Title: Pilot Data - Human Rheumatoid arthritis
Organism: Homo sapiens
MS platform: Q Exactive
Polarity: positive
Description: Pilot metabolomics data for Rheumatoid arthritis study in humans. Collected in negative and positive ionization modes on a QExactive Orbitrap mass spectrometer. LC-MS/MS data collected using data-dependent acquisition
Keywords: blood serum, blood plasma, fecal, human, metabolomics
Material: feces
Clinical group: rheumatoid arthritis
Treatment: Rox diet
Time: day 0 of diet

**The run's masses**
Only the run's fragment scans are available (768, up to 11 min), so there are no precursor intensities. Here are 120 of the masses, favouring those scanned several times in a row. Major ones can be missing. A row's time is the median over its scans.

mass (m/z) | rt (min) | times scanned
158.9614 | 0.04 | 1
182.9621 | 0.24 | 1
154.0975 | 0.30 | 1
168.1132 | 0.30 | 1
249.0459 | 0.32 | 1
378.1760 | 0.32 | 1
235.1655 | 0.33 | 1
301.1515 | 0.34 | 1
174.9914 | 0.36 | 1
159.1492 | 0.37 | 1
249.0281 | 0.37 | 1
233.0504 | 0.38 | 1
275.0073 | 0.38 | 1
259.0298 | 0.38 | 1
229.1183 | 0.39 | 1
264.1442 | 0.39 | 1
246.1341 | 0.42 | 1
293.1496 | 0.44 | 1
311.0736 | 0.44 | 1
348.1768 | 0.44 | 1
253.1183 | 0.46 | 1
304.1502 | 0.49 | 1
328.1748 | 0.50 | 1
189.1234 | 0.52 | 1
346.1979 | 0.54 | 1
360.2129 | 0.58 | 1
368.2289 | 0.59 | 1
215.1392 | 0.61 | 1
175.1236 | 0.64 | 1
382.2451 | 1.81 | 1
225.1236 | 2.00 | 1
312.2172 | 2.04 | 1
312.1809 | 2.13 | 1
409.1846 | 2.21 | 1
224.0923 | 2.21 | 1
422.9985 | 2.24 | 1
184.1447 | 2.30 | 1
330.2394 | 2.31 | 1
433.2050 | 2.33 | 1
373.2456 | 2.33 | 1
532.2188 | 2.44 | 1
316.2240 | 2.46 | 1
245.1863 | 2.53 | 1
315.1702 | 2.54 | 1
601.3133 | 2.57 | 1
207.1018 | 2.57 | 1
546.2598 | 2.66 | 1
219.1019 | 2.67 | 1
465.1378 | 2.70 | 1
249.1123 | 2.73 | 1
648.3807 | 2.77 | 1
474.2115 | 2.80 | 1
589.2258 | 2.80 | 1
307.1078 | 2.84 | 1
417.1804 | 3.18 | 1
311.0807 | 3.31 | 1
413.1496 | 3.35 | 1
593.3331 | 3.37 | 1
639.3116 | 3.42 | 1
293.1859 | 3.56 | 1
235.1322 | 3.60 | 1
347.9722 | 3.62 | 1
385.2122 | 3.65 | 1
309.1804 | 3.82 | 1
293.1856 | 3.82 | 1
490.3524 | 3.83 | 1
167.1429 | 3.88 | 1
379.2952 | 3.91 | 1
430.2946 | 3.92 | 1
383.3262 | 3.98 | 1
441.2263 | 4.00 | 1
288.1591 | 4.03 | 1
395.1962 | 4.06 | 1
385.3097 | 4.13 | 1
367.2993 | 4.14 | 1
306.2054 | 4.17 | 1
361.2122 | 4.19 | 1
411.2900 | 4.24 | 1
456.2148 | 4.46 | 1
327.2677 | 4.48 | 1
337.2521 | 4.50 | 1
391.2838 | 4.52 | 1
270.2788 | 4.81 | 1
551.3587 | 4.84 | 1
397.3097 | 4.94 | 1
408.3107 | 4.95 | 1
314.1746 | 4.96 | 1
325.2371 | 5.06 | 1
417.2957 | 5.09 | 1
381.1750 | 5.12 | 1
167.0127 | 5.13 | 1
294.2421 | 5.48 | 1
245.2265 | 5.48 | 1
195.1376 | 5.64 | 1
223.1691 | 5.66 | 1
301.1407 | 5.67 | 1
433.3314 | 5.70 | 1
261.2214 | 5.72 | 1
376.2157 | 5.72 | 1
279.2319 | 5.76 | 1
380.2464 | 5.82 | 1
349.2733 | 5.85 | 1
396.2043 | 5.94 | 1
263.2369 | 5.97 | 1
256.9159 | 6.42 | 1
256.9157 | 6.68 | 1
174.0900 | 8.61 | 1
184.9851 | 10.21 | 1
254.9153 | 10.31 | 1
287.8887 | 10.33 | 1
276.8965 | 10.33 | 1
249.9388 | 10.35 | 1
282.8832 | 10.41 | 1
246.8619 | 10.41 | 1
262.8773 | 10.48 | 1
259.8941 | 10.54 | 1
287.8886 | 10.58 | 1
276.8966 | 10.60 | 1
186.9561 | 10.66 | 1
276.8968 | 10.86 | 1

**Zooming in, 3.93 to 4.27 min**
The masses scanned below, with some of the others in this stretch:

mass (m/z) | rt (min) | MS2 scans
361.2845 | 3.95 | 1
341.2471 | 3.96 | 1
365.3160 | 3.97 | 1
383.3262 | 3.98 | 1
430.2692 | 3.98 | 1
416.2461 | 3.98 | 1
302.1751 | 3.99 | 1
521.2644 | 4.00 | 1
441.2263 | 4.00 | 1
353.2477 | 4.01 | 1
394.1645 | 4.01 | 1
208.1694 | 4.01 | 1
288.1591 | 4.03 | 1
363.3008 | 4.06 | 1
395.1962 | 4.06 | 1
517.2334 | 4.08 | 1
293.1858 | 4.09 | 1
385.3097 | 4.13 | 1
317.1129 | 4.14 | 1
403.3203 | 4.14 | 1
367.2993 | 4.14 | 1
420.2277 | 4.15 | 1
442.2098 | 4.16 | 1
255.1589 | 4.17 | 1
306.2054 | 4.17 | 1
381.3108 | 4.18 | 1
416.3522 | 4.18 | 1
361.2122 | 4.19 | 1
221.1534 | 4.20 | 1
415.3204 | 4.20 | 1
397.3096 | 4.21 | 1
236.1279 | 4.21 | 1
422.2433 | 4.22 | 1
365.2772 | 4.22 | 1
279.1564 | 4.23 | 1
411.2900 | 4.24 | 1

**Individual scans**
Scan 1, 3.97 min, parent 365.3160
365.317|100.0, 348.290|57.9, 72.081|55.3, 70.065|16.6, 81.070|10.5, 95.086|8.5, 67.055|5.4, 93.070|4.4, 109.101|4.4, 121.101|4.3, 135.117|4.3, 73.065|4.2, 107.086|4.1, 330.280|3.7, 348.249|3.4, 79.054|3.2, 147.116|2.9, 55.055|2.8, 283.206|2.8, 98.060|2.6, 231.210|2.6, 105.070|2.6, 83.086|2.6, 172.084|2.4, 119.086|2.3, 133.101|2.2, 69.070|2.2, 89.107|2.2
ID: The ion is C22H41N2O2+. Estimated probability 0.99.
Peaks: 365.317 C22H41N2O2+ precursor; 348.290 C22H38NO2+ loss of NH3; 330.280 C22H36NO+ loss of H2O + NH3; 231.210 C17H27+; 147.116 C11H15+; 135.117 C10H15+; 121.101 C9H13+; 119.086 C9H11+; 109.101 C8H13+; 107.086 C8H11+; 105.070 C8H9+; 98.060 C5H8NO+; 95.086 C7H11+; 93.070 C7H9+; 83.086 C6H11+; 81.070 C6H9+; 79.054 C6H7+; 73.065 C4H9O+; 72.081 C4H10N+; 70.065 C4H8N+; 67.055 C5H7+; 55.055 C4H7+

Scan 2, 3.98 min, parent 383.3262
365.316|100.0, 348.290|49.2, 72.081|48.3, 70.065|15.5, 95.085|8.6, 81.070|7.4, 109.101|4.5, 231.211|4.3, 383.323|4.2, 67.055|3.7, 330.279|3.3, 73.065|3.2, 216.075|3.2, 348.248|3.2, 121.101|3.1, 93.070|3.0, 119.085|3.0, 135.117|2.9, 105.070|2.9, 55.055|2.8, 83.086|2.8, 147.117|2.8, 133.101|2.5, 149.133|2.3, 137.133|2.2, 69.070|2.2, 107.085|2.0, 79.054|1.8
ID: C22H43N2O3+; most likely C22H42N2O3 as [M+H]+. No structure assigned. Estimated probability 0.98.
Peaks: 383.323 C22H43N2O3+ precursor; 365.316 C22H41N2O2+ loss of H2O; 348.290 C22H38NO2+ loss of H2O + NH3; 109.101 C8H13+; 95.085 C7H11+; 81.070 C6H9+; 72.081 C4H10N+; 70.065 C4H8N+

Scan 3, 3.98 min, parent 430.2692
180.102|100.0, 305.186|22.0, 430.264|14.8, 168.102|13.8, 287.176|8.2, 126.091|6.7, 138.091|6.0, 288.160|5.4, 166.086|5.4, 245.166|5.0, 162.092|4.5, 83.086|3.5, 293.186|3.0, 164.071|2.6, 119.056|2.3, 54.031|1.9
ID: The ion is C24H36N3O4+. Estimated probability 0.96.
Peaks: 305.186 C17H25N2O3+; 288.160 C17H22NO3+; 287.176 C17H23N2O2+; 245.166 C15H21N2O+; 180.102 C10H14NO2+; 168.102 C9H14NO2+; 166.086 C9H12NO2+; 162.092 C10H12NO+; 138.091 C8H12NO+; 126.091 C7H12NO+

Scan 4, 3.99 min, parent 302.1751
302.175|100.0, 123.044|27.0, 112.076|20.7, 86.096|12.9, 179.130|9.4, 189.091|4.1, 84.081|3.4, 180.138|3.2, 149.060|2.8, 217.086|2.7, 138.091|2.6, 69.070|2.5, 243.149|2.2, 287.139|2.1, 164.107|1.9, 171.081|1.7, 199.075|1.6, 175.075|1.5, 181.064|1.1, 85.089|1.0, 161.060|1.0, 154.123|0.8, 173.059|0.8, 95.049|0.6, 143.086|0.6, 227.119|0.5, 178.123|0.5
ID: C18H24NO3+; most likely C18H23NO3 as [M+H]+. No structure assigned. Estimated probability 0.95.
Structure candidates for C18H23NO3 [M+H]+, most likely first: 0.19 O=C(C=CC=CCCc1ccc(O)c(O)c1)N1CCCCC1 (in silico); 0.81 something else
Peaks: 302.175 C18H24NO3+ precursor; 217.086 C13H13O3+ loss of C5H11N; 199.075 C13H11O2+; 189.091 C12H13O2+; 180.138 C11H18NO+; 179.130 C11H17NO+•; 175.075 C11H11O2+; 171.081 C12H11O+; 164.107 C10H14NO+; 149.060 C9H9O2+; 138.091 C8H12NO+; 123.044 C7H7O2+; 112.076 C6H10NO+; 86.096 C5H12N+; 84.081 C5H10N+; 69.070 C5H9+

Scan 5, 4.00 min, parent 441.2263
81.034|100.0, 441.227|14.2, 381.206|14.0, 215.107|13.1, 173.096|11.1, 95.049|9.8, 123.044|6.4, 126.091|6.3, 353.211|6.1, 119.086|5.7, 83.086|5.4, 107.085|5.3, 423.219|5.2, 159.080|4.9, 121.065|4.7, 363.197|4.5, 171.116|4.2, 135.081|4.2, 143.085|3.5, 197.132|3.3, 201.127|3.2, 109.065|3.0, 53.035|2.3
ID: The ion is C26H33O6+. Estimated probability 0.97.
Peaks: 441.227 C26H33O6+ precursor; 381.206 C24H29O4+ loss of C2H4O2; 353.211 C23H29O3+ loss of C3H4O3; 215.107 C14H15O2+; 173.096 C12H13O+; 171.116 C13H15+; 159.080 C11H11O+; 135.081 C9H11O+; 123.044 C7H7O2+; 121.065 C8H9O+; 119.086 C9H11+; 107.085 C8H11+; 95.049 C6H7O+; 83.086 C6H11+; 81.034 C5H5O+

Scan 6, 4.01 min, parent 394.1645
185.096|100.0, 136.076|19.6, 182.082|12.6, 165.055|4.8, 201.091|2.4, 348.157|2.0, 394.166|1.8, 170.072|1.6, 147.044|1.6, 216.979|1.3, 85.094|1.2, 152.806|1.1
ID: The ion is C23H24NO5+. Estimated probability 1.00. Likely class: Carboxylic acids and derivatives.
Peaks: 394.166 C23H24NO5+ precursor; 185.096 C13H13O+; 182.082 C9H12NO3+; 165.055 C9H9O3+; 136.076 C8H10NO+

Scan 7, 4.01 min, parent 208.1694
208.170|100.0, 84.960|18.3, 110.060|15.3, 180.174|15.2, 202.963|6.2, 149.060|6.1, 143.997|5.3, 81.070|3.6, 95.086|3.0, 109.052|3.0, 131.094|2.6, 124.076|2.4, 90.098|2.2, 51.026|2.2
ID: Tentative composition C13H22NO+. This ion alone may not settle the call.

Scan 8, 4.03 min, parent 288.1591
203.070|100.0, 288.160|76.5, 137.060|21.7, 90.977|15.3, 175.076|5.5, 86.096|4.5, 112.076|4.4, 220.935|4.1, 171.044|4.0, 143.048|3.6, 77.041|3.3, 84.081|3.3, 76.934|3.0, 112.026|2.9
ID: The ion is C17H22NO3+. Estimated probability 1.00. Likely class: Phenols.
Peaks: 288.160 C17H22NO3+ precursor; 203.070 C12H11O3+ loss of C5H11N; 175.076 C11H11O2+; 171.044 C11H7O2+; 137.060 C8H9O2+; 112.076 C6H10NO+; 86.096 C5H12N+

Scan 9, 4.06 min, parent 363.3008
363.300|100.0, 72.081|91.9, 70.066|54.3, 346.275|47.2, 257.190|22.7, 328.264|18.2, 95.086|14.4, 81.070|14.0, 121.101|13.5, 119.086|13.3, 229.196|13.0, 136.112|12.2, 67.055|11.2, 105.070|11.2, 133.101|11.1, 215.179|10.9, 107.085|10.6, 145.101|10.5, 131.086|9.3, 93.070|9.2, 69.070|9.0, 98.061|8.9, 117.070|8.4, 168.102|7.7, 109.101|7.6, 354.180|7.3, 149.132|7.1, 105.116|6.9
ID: Tentative composition C22H39N2O2+. Estimated probability 0.76.
Peaks: 363.300 C22H39N2O2+ precursor; 346.275 C22H36NO2+ loss of NH3; 328.264 C22H34NO+ loss of H2O + NH3; 229.196 C17H25+; 215.179 C16H23+; 168.102 C9H14NO2+; 149.132 C11H17+; 145.101 C11H13+; 136.112 C9H14N+; 133.101 C10H13+; 131.086 C10H11+; 121.101 C9H13+; 119.086 C9H11+; 117.070 C9H9+; 109.101 C8H13+; 107.085 C8H11+; 105.070 C8H9+; 98.061 C5H8NO+; 95.086 C7H11+; 93.070 C7H9+; 81.070 C6H9+; 72.081 C4H10N+; 70.066 C4H8N+; 69.070 C5H9+; 67.055 C5H7+

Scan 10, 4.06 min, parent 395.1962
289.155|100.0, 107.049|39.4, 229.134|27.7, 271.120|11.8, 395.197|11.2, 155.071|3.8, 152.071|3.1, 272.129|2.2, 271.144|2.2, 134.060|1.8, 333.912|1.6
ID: C23H27N2O4+; most likely C23H26N2O4 as [M+H]+. No structure assigned. Estimated probability 0.96.
Peaks: 395.197 C23H27N2O4+ precursor; 289.155 C16H21N2O3+; 271.120 C16H17NO3+•; 229.134 C14H17N2O+; 107.049 C7H7O+

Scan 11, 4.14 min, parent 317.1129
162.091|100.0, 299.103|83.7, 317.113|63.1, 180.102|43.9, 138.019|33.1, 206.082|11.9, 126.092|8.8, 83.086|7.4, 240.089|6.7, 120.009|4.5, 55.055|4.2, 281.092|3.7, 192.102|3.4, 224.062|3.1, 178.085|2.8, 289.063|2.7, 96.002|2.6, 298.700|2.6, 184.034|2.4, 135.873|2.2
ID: Level 4: C16H16N2O5 | [M+H]+.
Peaks: 317.113 C16H17N2O5+ precursor; 299.103 C16H15N2O4+ loss of H2O; 180.102 C10H14NO2+; 162.091 C10H12NO+; 138.019 C6H4NO3+; 126.092 C7H12NO+; 83.086 C6H11+; 55.055 C4H7+

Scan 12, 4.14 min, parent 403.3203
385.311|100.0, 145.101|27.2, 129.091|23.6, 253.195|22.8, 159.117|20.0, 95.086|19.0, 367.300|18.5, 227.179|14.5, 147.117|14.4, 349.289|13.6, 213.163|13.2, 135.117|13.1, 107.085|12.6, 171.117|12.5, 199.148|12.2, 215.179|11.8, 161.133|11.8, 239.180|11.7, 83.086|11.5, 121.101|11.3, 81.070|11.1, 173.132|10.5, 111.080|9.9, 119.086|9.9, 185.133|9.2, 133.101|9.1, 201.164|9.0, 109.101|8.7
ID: The ion is C26H43O3+. Estimated probability 1.00.
Peaks: 385.311 C26H41O2+ loss of H2O; 367.300 C26H39O+ loss of 2 H2O; 349.289 C26H37+ loss of 3 H2O; 227.179 C17H23+; 215.179 C16H23+; 213.163 C16H21+; 201.164 C15H21+; 199.148 C15H19+; 185.133 C14H17+; 173.132 C13H17+; 171.117 C13H15+; 161.133 C12H17+; 159.117 C12H15+; 147.117 C11H15+; 145.101 C11H13+; 135.117 C10H15+; 133.101 C10H13+; 129.091 C7H13O2+; 121.101 C9H13+; 119.086 C9H11+; 111.080 C7H11O+; 109.101 C8H13+; 107.085 C8H11+; 95.086 C7H11+; 83.086 C6H11+; 81.070 C6H9+

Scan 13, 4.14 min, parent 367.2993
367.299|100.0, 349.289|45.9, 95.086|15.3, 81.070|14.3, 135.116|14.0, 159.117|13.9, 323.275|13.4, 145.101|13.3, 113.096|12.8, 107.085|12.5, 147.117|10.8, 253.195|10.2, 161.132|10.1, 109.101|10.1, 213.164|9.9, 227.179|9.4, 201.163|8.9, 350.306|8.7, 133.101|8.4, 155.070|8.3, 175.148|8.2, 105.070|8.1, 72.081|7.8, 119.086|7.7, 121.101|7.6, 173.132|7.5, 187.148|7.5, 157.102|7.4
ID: The ion is C26H39O+. Estimated probability 0.97. Likely class: Steroids and steroid derivatives.
Peaks: 367.299 C26H39O+ precursor; 349.289 C26H37+ loss of H2O; 253.195 C19H25+; 227.179 C17H23+; 213.164 C16H21+; 201.163 C15H21+; 187.148 C14H19+; 175.148 C13H19+; 173.132 C13H17+; 161.132 C12H17+; 159.117 C12H15+; 157.102 C12H13+; 147.117 C11H15+; 145.101 C11H13+; 135.116 C10H15+; 133.101 C10H13+; 121.101 C9H13+; 119.086 C9H11+; 113.096 C7H13O+; 109.101 C8H13+; 107.085 C8H11+; 105.070 C8H9+; 95.086 C7H11+; 81.070 C6H9+

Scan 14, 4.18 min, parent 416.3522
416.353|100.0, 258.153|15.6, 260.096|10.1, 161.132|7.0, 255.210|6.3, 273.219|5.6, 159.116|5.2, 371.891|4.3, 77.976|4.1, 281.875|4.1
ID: The ion is C27H46NO2+.

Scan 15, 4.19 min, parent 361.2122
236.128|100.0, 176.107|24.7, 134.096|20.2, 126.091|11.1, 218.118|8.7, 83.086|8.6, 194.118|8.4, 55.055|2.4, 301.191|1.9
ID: Ion C20H29N2O4+; neutral C20H28N2O4, RDBE 8; structure open.
Peaks: 236.128 C13H18NO3+; 218.118 C13H16NO2+; 194.118 C11H16NO2+; 176.107 C11H14NO+; 134.096 C9H12N+; 126.091 C7H12NO+; 83.086 C6H11+

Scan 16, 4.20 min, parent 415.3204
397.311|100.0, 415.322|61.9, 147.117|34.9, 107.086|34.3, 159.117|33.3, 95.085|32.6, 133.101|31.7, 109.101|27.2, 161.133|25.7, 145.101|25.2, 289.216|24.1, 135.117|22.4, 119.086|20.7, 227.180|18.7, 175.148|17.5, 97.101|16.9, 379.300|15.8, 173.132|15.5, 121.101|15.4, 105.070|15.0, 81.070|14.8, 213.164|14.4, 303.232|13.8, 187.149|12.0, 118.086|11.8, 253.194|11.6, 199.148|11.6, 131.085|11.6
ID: The ion is C27H43O3+. Estimated probability 1.00. Likely class: Steroids and steroid derivatives.
Peaks: 415.322 C27H43O3+ precursor; 397.311 C27H41O2+ loss of H2O; 379.300 C27H39O+ loss of 2 H2O; 303.232 C20H31O2+; 289.216 C19H29O2+; 227.180 C17H23+; 213.164 C16H21+; 199.148 C15H19+; 187.149 C14H19+; 175.148 C13H19+; 173.132 C13H17+; 161.133 C12H17+; 159.117 C12H15+; 147.117 C11H15+; 145.101 C11H13+; 135.117 C10H15+; 133.101 C10H13+; 131.085 C10H11+; 121.101 C9H13+; 119.086 C9H11+; 109.101 C8H13+; 107.086 C8H11+; 105.070 C8H9+; 97.101 C7H13+; 95.085 C7H11+; 81.070 C6H9+

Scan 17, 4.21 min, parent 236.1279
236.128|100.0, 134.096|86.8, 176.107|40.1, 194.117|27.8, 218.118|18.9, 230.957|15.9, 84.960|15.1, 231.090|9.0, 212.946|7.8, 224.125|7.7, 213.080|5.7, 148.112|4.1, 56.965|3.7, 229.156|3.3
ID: C13H18NO3+; most likely C13H17NO3 as [M+H]+. No structure assigned. Estimated probability 0.96.
Peaks: 236.128 C13H18NO3+ precursor; 218.118 C13H16NO2+ loss of H2O; 194.117 C11H16NO2+ loss of C2H2O; 176.107 C11H14NO+ loss of C2H4O2; 148.112 C10H14N+ loss of C3H4O3; 134.096 C9H12N+

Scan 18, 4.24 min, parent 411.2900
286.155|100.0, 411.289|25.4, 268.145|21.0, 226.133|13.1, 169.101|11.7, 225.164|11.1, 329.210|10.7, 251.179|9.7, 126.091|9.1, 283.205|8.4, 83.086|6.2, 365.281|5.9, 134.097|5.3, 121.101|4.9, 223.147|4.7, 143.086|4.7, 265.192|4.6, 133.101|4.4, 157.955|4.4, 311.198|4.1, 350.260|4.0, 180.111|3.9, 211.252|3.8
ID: Tentative composition C27H39O3+. This scan alone may not settle the call.

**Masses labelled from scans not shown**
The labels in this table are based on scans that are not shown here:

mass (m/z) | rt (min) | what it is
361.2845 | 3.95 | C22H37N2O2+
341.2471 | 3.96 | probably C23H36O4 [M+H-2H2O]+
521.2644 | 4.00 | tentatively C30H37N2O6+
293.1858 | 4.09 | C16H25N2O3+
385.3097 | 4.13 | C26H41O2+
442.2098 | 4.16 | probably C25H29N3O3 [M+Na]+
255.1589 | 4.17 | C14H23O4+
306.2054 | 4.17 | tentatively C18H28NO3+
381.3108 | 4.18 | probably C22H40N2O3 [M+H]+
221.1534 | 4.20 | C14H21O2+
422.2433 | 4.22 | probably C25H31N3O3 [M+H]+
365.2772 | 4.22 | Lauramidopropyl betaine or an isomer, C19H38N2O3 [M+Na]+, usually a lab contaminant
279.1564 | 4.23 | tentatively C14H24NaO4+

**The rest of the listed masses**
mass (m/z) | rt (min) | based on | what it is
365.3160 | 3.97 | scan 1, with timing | probably [M+H-H2O]+ of the molecule that gives 383.3262 (C22H42N2O3)
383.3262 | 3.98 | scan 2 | probably C22H42N2O3 [M+H]+
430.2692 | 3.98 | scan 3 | C24H36N3O4+
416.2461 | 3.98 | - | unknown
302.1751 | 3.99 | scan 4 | probably C18H23NO3 [M+H]+
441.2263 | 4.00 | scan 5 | C26H33O6+
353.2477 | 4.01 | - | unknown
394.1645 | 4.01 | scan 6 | C23H24NO5+
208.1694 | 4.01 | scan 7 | tentatively C13H22NO+
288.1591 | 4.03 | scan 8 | C17H22NO3+
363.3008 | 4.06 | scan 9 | tentatively C22H39N2O2+
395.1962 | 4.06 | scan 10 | probably C23H26N2O4 [M+H]+
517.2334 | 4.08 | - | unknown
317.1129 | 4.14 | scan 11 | probably C16H16N2O5 [M+H]+
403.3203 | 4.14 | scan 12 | C26H43O3+
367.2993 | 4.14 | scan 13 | C26H39O+
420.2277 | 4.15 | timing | probably [M+H]+ of the molecule that gives 442.2098 (C25H29N3O3)
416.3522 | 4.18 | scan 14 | probably C27H46NO2+
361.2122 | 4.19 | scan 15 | C20H29N2O4+
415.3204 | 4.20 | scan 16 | C27H43O3+
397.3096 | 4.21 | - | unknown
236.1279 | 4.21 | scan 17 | probably C13H17NO3 [M+H]+
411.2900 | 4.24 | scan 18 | tentatively C27H39O3+

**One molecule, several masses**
- At 3.98 min, 2 masses probably come from one molecule, C22H42N2O3: 383.3262 [M+H]+ and 365.3160 [M+H-H2O]+.
- At 4.16 min, 2 masses probably come from one molecule, C25H29N3O3: 442.2098 [M+Na]+ and 420.2277 [M+H]+.